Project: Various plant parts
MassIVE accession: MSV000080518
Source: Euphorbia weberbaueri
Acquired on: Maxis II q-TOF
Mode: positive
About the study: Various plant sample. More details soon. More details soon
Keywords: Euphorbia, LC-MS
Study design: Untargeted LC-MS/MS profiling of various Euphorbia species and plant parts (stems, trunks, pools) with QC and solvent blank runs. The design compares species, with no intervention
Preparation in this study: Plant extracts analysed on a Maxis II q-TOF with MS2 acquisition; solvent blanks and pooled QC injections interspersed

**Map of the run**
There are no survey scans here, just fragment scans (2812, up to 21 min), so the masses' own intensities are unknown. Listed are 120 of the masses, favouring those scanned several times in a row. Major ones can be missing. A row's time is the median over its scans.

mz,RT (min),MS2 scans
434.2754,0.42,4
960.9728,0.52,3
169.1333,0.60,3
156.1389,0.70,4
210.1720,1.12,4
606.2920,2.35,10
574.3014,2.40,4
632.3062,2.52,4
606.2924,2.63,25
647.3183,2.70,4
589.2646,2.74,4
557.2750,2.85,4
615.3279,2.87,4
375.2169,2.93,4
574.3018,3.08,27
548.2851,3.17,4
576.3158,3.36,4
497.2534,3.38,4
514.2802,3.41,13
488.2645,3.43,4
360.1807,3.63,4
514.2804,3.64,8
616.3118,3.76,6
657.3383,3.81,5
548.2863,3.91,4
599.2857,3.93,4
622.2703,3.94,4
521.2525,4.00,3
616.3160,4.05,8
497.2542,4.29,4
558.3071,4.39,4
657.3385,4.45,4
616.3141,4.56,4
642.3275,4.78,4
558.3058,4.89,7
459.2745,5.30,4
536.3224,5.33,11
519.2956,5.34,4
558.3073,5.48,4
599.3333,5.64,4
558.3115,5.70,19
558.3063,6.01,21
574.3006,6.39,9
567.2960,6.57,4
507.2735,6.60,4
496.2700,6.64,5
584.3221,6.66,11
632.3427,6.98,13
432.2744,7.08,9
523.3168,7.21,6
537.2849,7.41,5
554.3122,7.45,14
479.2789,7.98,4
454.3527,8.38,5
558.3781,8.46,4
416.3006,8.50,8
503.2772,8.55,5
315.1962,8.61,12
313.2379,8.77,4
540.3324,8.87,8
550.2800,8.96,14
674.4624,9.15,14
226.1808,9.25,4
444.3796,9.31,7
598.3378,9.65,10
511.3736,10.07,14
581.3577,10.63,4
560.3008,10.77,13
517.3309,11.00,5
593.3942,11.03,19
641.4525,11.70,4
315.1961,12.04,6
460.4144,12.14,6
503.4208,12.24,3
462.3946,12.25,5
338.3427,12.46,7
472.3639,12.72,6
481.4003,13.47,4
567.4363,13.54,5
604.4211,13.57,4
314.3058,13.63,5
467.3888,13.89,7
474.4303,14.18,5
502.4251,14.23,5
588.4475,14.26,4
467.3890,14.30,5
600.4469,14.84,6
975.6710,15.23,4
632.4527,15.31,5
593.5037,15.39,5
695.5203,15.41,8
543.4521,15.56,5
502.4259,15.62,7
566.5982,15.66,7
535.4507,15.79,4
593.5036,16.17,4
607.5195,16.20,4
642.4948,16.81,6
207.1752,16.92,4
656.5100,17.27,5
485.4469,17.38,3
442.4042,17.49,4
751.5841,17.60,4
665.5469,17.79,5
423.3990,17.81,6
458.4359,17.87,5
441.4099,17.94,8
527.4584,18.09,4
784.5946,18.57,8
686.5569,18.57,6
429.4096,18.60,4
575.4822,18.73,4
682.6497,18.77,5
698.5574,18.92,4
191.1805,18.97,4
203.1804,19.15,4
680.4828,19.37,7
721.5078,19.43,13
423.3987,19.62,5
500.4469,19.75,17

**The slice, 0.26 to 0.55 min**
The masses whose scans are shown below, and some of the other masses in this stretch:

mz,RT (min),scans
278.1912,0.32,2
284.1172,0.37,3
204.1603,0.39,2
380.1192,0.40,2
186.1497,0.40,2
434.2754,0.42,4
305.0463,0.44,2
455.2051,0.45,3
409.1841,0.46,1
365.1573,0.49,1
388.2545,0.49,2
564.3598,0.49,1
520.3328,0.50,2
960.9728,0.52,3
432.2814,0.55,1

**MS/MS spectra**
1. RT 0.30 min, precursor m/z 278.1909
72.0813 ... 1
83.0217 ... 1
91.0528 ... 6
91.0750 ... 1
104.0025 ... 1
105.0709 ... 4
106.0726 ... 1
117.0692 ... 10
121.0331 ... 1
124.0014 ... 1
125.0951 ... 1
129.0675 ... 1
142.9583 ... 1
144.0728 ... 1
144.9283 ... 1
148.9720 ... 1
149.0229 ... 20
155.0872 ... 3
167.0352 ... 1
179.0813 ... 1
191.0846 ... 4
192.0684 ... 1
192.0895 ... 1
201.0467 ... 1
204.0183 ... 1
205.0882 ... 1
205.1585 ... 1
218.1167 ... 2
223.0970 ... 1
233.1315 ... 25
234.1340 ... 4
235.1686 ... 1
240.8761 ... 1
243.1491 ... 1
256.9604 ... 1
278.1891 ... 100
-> Ion formula probably C20H24N+. A better scan would help confirm this. Estimated probability 0.78.
Peak assignments: m/z 278.1891 C20H24N+ precursor; m/z 233.1315 C18H17+ (loss of C2H7N); m/z 191.0846 C15H11+ (loss of C5H13N); m/z 117.0692 C9H9+; m/z 105.0709 C8H9+; m/z 91.0528 C7H7+

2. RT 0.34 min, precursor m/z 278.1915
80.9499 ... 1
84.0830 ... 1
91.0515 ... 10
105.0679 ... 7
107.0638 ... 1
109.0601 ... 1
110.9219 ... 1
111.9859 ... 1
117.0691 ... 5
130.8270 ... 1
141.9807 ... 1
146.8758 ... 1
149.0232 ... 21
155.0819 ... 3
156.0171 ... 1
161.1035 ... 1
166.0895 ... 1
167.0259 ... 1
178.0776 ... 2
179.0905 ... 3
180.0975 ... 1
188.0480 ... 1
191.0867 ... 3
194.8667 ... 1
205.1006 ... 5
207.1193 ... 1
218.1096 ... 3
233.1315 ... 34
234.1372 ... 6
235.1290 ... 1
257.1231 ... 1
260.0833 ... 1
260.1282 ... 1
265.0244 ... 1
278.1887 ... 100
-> Ion formula probably C20H24N+. A better scan would help confirm this. Estimated probability 0.78.
Peak assignments: m/z 278.1887 C20H24N+ precursor; m/z 233.1315 C18H17+ (loss of C2H7N); m/z 205.1006 C16H13+ (loss of C4H11N); m/z 191.0867 C15H11+ (loss of C5H13N); m/z 117.0691 C9H9+; m/z 105.0679 C8H9+

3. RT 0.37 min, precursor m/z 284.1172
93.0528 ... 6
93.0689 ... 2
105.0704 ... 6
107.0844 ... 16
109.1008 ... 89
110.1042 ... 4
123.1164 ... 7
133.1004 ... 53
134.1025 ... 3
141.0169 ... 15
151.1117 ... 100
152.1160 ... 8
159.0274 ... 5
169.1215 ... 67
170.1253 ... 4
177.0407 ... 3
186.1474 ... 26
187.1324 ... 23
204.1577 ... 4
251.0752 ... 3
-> By mass alone: 93.0528 C3H9O3+.

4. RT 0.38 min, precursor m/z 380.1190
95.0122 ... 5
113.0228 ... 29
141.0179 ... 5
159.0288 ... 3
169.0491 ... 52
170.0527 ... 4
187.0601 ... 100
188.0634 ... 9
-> Likely formula C14H18O11 ([M+NH4]+, ion C14H22NO11+). Estimated probability 0.96.
Possible structures for C14H18O11 [M+NH4]+ (probability): O=C(OCC(CO)OC1OC(C(=O)O)C(O)C(O)C1O)c1ccco1 (in silico) 9%; O=C(OCC(O)COC1OC(C(=O)O)C(O)C(O)C1O)c1ccco1 (in silico) 5%; not listed 86%
Peak assignments: m/z 187.0601 C8H11O5+; m/z 169.0491 C8H9O4+; m/z 141.0179 C6H5O4+; m/z 113.0228 C5H5O3+; m/z 95.0122 C5H3O2+

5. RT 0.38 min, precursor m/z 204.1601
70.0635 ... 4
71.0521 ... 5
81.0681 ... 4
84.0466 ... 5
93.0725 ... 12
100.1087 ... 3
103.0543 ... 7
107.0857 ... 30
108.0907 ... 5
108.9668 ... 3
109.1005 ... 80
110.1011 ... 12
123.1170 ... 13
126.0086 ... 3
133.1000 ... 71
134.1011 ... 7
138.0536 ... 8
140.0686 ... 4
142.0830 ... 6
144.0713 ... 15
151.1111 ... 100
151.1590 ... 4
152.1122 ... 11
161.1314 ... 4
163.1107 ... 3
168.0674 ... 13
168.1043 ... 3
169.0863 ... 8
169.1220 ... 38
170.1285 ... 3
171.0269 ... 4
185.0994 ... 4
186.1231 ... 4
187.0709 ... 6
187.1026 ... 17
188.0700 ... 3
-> Ion formula probably C10H22NO3+. A better scan would help confirm this. Estimated probability 0.68.
Peak assignments: m/z 169.1220 C10H17O2+ (loss of H2O + NH3); m/z 151.1111 C10H15O+ (loss of 2 H2O + NH3); m/z 133.1000 C10H13+; m/z 123.1170 C9H15+; m/z 109.1005 C8H13+; m/z 107.0857 C8H11+; m/z 103.0543 C8H7+; m/z 70.0635 C4H8N+

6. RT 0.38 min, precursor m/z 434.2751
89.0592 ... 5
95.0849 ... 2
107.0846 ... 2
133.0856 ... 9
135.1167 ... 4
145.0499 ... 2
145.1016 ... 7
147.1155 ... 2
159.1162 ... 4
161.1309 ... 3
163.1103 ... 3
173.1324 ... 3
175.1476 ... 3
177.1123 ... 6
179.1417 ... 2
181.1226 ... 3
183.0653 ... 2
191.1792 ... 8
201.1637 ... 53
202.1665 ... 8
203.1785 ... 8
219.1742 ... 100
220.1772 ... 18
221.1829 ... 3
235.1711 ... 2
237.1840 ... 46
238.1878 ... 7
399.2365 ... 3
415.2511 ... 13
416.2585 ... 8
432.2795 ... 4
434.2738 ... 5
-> Likely formula C21H36O8 ([M+NH4]+, ion C21H40NO8+). Estimated probability 0.97.
Peak assignments: m/z 434.2738 C21H40NO8+ precursor; m/z 416.2585 C21H38NO7+ (loss of H2O); m/z 237.1840 C15H25O2+; m/z 219.1742 C15H23O+; m/z 203.1785 C15H23+; m/z 201.1637 C15H21+; m/z 191.1792 C14H23+; m/z 177.1123 C8H17O4+; m/z 159.1162 C12H15+; m/z 145.1016 C11H13+; m/z 133.0856 C6H13O3+; m/z 89.0592 C4H9O2+

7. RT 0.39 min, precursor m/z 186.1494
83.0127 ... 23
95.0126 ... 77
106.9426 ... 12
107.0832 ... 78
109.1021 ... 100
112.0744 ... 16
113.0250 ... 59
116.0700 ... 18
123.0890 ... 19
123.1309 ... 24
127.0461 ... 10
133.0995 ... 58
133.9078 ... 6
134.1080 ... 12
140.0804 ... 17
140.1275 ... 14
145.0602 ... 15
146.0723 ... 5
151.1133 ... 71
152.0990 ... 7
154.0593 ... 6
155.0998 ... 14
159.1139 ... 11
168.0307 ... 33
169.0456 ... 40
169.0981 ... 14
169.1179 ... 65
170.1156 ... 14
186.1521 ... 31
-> Ion formula probably C10H20NO2+.

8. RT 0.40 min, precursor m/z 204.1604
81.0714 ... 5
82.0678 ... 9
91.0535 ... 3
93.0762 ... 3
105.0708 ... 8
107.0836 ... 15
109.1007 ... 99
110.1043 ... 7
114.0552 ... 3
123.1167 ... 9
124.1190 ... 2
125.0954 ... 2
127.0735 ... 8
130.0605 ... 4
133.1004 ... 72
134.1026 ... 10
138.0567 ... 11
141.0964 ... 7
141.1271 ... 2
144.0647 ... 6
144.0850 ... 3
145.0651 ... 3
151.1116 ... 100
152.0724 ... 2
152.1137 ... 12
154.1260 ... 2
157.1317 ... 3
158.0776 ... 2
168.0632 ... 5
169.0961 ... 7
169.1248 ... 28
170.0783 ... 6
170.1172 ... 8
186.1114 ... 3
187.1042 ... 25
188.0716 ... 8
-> Ion formula probably C10H22NO3+. A better scan would help confirm this. Estimated probability 0.62.
Peak assignments: m/z 170.1172 C9H16NO2+; m/z 151.1116 C10H15O+ (loss of 2 H2O + NH3); m/z 133.1004 C10H13+; m/z 127.0735 C7H11O2+; m/z 123.1167 C9H15+; m/z 109.1007 C8H13+; m/z 107.0836 C8H11+; m/z 105.0708 C8H9+; m/z 81.0714 C6H9+

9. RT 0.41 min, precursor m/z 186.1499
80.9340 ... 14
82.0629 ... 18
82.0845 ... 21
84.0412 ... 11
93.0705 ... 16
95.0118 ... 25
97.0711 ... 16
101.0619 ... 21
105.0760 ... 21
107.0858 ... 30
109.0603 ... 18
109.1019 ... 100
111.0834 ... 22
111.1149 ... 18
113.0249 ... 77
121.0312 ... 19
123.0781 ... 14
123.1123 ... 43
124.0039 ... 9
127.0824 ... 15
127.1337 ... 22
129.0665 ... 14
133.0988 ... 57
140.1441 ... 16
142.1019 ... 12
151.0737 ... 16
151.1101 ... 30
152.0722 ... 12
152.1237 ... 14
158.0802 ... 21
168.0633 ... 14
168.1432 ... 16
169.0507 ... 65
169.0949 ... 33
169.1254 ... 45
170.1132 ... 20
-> Composition C10H20NO2+; not identified further.

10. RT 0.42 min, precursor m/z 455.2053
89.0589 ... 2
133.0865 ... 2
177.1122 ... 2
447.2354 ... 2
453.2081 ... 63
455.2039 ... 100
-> Appears at about the same time as scan 6, and together they fit one molecule, C21H36O8, as [M+NH4]+ there and [M+K]+ here. That would make the ion C21H36KO8+.

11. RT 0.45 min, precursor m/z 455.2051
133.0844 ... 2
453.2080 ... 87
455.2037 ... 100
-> Comes out with scan 6, and together they fit one molecule, C21H36O8, as [M+NH4]+ there and [M+K]+ here. That would make the ion C21H36KO8+.

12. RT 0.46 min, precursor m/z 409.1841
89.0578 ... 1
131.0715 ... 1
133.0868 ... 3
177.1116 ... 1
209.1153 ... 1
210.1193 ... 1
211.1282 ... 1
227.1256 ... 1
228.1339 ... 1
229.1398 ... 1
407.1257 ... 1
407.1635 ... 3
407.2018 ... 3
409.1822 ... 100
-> Composition C16H34KO9+; not identified further. This ion alone may not settle the call.

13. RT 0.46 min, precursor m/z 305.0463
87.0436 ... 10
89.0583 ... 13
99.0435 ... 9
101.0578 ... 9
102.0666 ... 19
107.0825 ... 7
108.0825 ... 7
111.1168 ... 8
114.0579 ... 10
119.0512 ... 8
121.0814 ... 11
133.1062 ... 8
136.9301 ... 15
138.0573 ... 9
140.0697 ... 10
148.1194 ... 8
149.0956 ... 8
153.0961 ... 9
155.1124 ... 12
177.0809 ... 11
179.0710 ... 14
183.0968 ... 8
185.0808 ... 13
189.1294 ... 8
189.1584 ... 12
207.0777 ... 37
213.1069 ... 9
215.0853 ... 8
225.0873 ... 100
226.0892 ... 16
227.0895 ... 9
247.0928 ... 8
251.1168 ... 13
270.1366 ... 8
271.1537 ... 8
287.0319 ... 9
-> Neutral losses: SO3 to 225.0873. By mass alone: 89.0583 C4H9O2+, 87.0436 C4H7O2+.

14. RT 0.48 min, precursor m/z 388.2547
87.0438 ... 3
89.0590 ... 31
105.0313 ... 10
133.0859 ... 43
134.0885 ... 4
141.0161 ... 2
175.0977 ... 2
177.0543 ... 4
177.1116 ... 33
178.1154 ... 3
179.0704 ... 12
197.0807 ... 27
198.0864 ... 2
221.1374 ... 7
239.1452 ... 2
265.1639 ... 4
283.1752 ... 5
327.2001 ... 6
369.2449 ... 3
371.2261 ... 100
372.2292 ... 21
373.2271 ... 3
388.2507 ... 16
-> [M+NH4]+ of C16H34O9, probably Octaethylene glycol, OCCOCCOCCOCCOCCOCCOCCOCCO. Estimated probability 0.85. Class: Organooxygen compounds.
Possible structures for C16H34O9 [M+NH4]+ (probability): Octaethylene glycol, OCCOCCOCCOCCOCCOCCOCCOCCO 85%; not listed 15%
Peak assignments: m/z 388.2507 C16H38NO9+ precursor; m/z 371.2261 C16H35O9+ (loss of NH3); m/z 327.2001 C14H31O8+ (*OCCOCCOCCOCCOCCOCCOCCO); m/z 283.1752 C12H27O7+ (*OCCOCCOCCOCCOCCOCCO); m/z 197.0807 C10H13O4+; m/z 179.0704 C10H11O3+; m/z 177.1116 C8H17O4+ (*CCOCCOCCOCCO); m/z 133.0859 C6H13O3+ (*CCOCCOCCO); m/z 89.0590 C4H9O2+ (*CCOCCO)

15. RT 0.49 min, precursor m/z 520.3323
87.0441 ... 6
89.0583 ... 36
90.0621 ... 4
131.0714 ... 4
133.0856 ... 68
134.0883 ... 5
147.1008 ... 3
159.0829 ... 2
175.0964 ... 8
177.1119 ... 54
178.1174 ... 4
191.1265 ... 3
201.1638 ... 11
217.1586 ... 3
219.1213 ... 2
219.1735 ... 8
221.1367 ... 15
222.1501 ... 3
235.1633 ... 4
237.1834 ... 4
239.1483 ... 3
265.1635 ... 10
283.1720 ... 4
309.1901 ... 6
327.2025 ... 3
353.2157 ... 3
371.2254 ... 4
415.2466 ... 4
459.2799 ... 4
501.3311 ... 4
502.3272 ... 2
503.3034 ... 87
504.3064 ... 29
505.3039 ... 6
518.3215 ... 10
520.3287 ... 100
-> Composition C22H50NO12+; not identified further. Estimated probability 1.00. Class: Organooxygen compounds.
Peak assignments: m/z 520.3287 C22H50NO12+ precursor; m/z 503.3034 C22H47O12+ (loss of NH3); m/z 459.2799 C20H43O11+ (loss of C2H7NO); m/z 371.2254 C16H35O9+; m/z 265.1635 C12H25O6+; m/z 237.1834 C15H25O2+; m/z 221.1367 C10H21O5+; m/z 219.1735 C15H23O+; m/z 201.1638 C15H21+; m/z 177.1119 C8H17O4+; m/z 175.0964 C8H15O4+; m/z 133.0856 C6H13O3+; m/z 131.0714 C6H11O3+; m/z 89.0583 C4H9O2+; m/z 87.0441 C4H7O2+

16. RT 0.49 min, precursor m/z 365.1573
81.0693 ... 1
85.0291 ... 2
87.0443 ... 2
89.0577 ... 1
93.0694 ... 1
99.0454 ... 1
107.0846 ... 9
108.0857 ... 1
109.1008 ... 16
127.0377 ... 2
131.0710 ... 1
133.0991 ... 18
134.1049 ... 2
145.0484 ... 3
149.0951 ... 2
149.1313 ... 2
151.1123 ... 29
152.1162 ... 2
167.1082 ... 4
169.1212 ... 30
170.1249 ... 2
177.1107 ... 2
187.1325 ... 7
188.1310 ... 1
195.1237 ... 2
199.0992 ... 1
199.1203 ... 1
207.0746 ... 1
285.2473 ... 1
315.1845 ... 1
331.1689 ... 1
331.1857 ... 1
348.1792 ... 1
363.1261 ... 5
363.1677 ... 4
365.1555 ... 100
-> By mass alone: 87.0443 C4H7O2+, 85.0291 C4H5O2+. Candidate ion formulas, none certain: C19H25O7+, score 0.36.

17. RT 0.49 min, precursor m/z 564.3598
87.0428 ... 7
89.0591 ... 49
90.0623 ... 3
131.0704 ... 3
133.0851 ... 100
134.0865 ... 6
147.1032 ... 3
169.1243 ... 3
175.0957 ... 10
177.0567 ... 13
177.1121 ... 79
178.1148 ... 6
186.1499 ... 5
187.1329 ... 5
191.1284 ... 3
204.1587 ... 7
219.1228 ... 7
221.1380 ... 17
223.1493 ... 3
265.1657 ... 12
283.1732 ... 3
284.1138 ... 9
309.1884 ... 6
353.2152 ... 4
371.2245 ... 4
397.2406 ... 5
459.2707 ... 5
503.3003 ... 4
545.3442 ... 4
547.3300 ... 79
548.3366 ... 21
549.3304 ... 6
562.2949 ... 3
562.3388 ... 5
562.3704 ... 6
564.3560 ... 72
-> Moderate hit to dodecaethylene glycol, C(COCCOCCOCCOCCOCCOCCO)OCCOCCOCCOCCOCCO; C24H50O13 as [M+NH4]+. The formula is firmer than the structure.
Peak assignments: m/z 564.3560 C24H54NO13+ precursor; m/z 547.3300 C24H51O13+ (loss of NH3); m/z 503.3003 C22H47O12+ (loss of C2H7NO); m/z 309.1884 C14H29O7+; m/z 265.1657 C12H25O6+; m/z 221.1380 C10H21O5+; m/z 177.1121 C8H17O4+; m/z 175.0957 C8H15O4+; m/z 133.0851 C6H13O3+; m/z 131.0704 C6H11O3+; m/z 89.0591 C4H9O2+; m/z 87.0428 C4H7O2+

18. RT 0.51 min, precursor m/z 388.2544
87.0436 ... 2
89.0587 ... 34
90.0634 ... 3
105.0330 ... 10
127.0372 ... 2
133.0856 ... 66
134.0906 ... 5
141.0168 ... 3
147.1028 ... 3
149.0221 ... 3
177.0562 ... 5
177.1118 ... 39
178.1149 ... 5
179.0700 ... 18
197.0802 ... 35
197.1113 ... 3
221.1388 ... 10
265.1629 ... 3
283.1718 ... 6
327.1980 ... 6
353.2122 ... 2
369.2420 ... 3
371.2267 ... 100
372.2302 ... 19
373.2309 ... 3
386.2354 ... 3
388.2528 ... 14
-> [M+NH4]+ of C16H34O9, probably Octaethylene glycol, OCCOCCOCCOCCOCCOCCOCCOCCO. Estimated probability 0.87. Class: Organooxygen compounds.
Possible structures for C16H34O9 [M+NH4]+ (probability): Octaethylene glycol, OCCOCCOCCOCCOCCOCCOCCOCCO 87%; not listed 13%
Peak assignments: m/z 388.2528 C16H38NO9+ precursor; m/z 371.2267 C16H35O9+ (loss of NH3); m/z 327.1980 C14H31O8+ (*OCCOCCOCCOCCOCCOCCOCCO); m/z 283.1718 C12H27O7+ (*OCCOCCOCCOCCOCCOCCO); m/z 197.0802 C10H13O4+; m/z 179.0700 C10H11O3+; m/z 177.1118 C8H17O4+ (*CCOCCOCCOCCO); m/z 133.0856 C6H13O3+ (*CCOCCOCCO); m/z 105.0330 C7H5O+; m/z 89.0587 C4H9O2+ (*CCOCCO)

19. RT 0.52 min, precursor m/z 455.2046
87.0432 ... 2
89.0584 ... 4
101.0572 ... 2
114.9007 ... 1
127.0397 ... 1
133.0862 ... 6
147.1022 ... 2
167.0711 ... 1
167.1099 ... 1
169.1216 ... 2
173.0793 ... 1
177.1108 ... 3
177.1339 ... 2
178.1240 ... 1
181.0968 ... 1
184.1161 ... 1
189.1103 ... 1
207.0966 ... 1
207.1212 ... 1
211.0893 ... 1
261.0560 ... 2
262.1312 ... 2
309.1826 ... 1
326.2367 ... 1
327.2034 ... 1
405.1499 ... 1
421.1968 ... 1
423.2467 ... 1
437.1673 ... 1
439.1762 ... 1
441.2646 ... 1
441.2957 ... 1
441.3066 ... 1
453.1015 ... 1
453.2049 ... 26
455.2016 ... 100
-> Comes out with scan 6, and together they fit one molecule, C21H36O8, as [M+NH4]+ there and [M+K]+ here. The ion is then C21H36KO8+.

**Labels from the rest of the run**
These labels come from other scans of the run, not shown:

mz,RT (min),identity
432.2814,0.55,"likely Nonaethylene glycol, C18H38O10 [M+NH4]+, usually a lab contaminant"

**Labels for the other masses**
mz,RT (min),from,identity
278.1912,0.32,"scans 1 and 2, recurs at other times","tentatively C20H24N+ (perhaps background, or a peak's tail)"
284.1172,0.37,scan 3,unknown
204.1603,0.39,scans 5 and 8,tentatively C10H22NO3+
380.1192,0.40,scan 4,probably C14H18O11 [M+NH4]+
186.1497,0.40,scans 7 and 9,tentatively C10H20NO2+
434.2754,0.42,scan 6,probably C21H36O8 [M+NH4]+
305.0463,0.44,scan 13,unknown
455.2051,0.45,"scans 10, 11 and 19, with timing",probably [M+K]+ of the molecule that gives 434.2754 (C21H36O8)
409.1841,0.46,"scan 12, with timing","probably [M+K]+ of the molecule that gives 388.2545 (likely Octaethylene glycol), usually a lab contaminant"
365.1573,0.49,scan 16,unknown
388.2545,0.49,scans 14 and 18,"likely Octaethylene glycol, C16H34O9 [M+NH4]+, usually a lab contaminant"
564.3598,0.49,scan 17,"tentatively dodecaethylene glycol or an isomer, C24H50O13 [M+NH4]+, usually a lab contaminant"
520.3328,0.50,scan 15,C22H50NO12+
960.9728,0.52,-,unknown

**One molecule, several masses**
- At 0.42 min, 2 masses probably come from one molecule, C21H36O8: 434.2754 [M+NH4]+ and 455.2051 [M+K]+.
- At 0.49 min, 2 masses probably come from one molecule, likely Octaethylene glycol (C16H34O9), usually a lab contaminant: 388.2545 [M+NH4]+ and 409.1841 [M+K]+.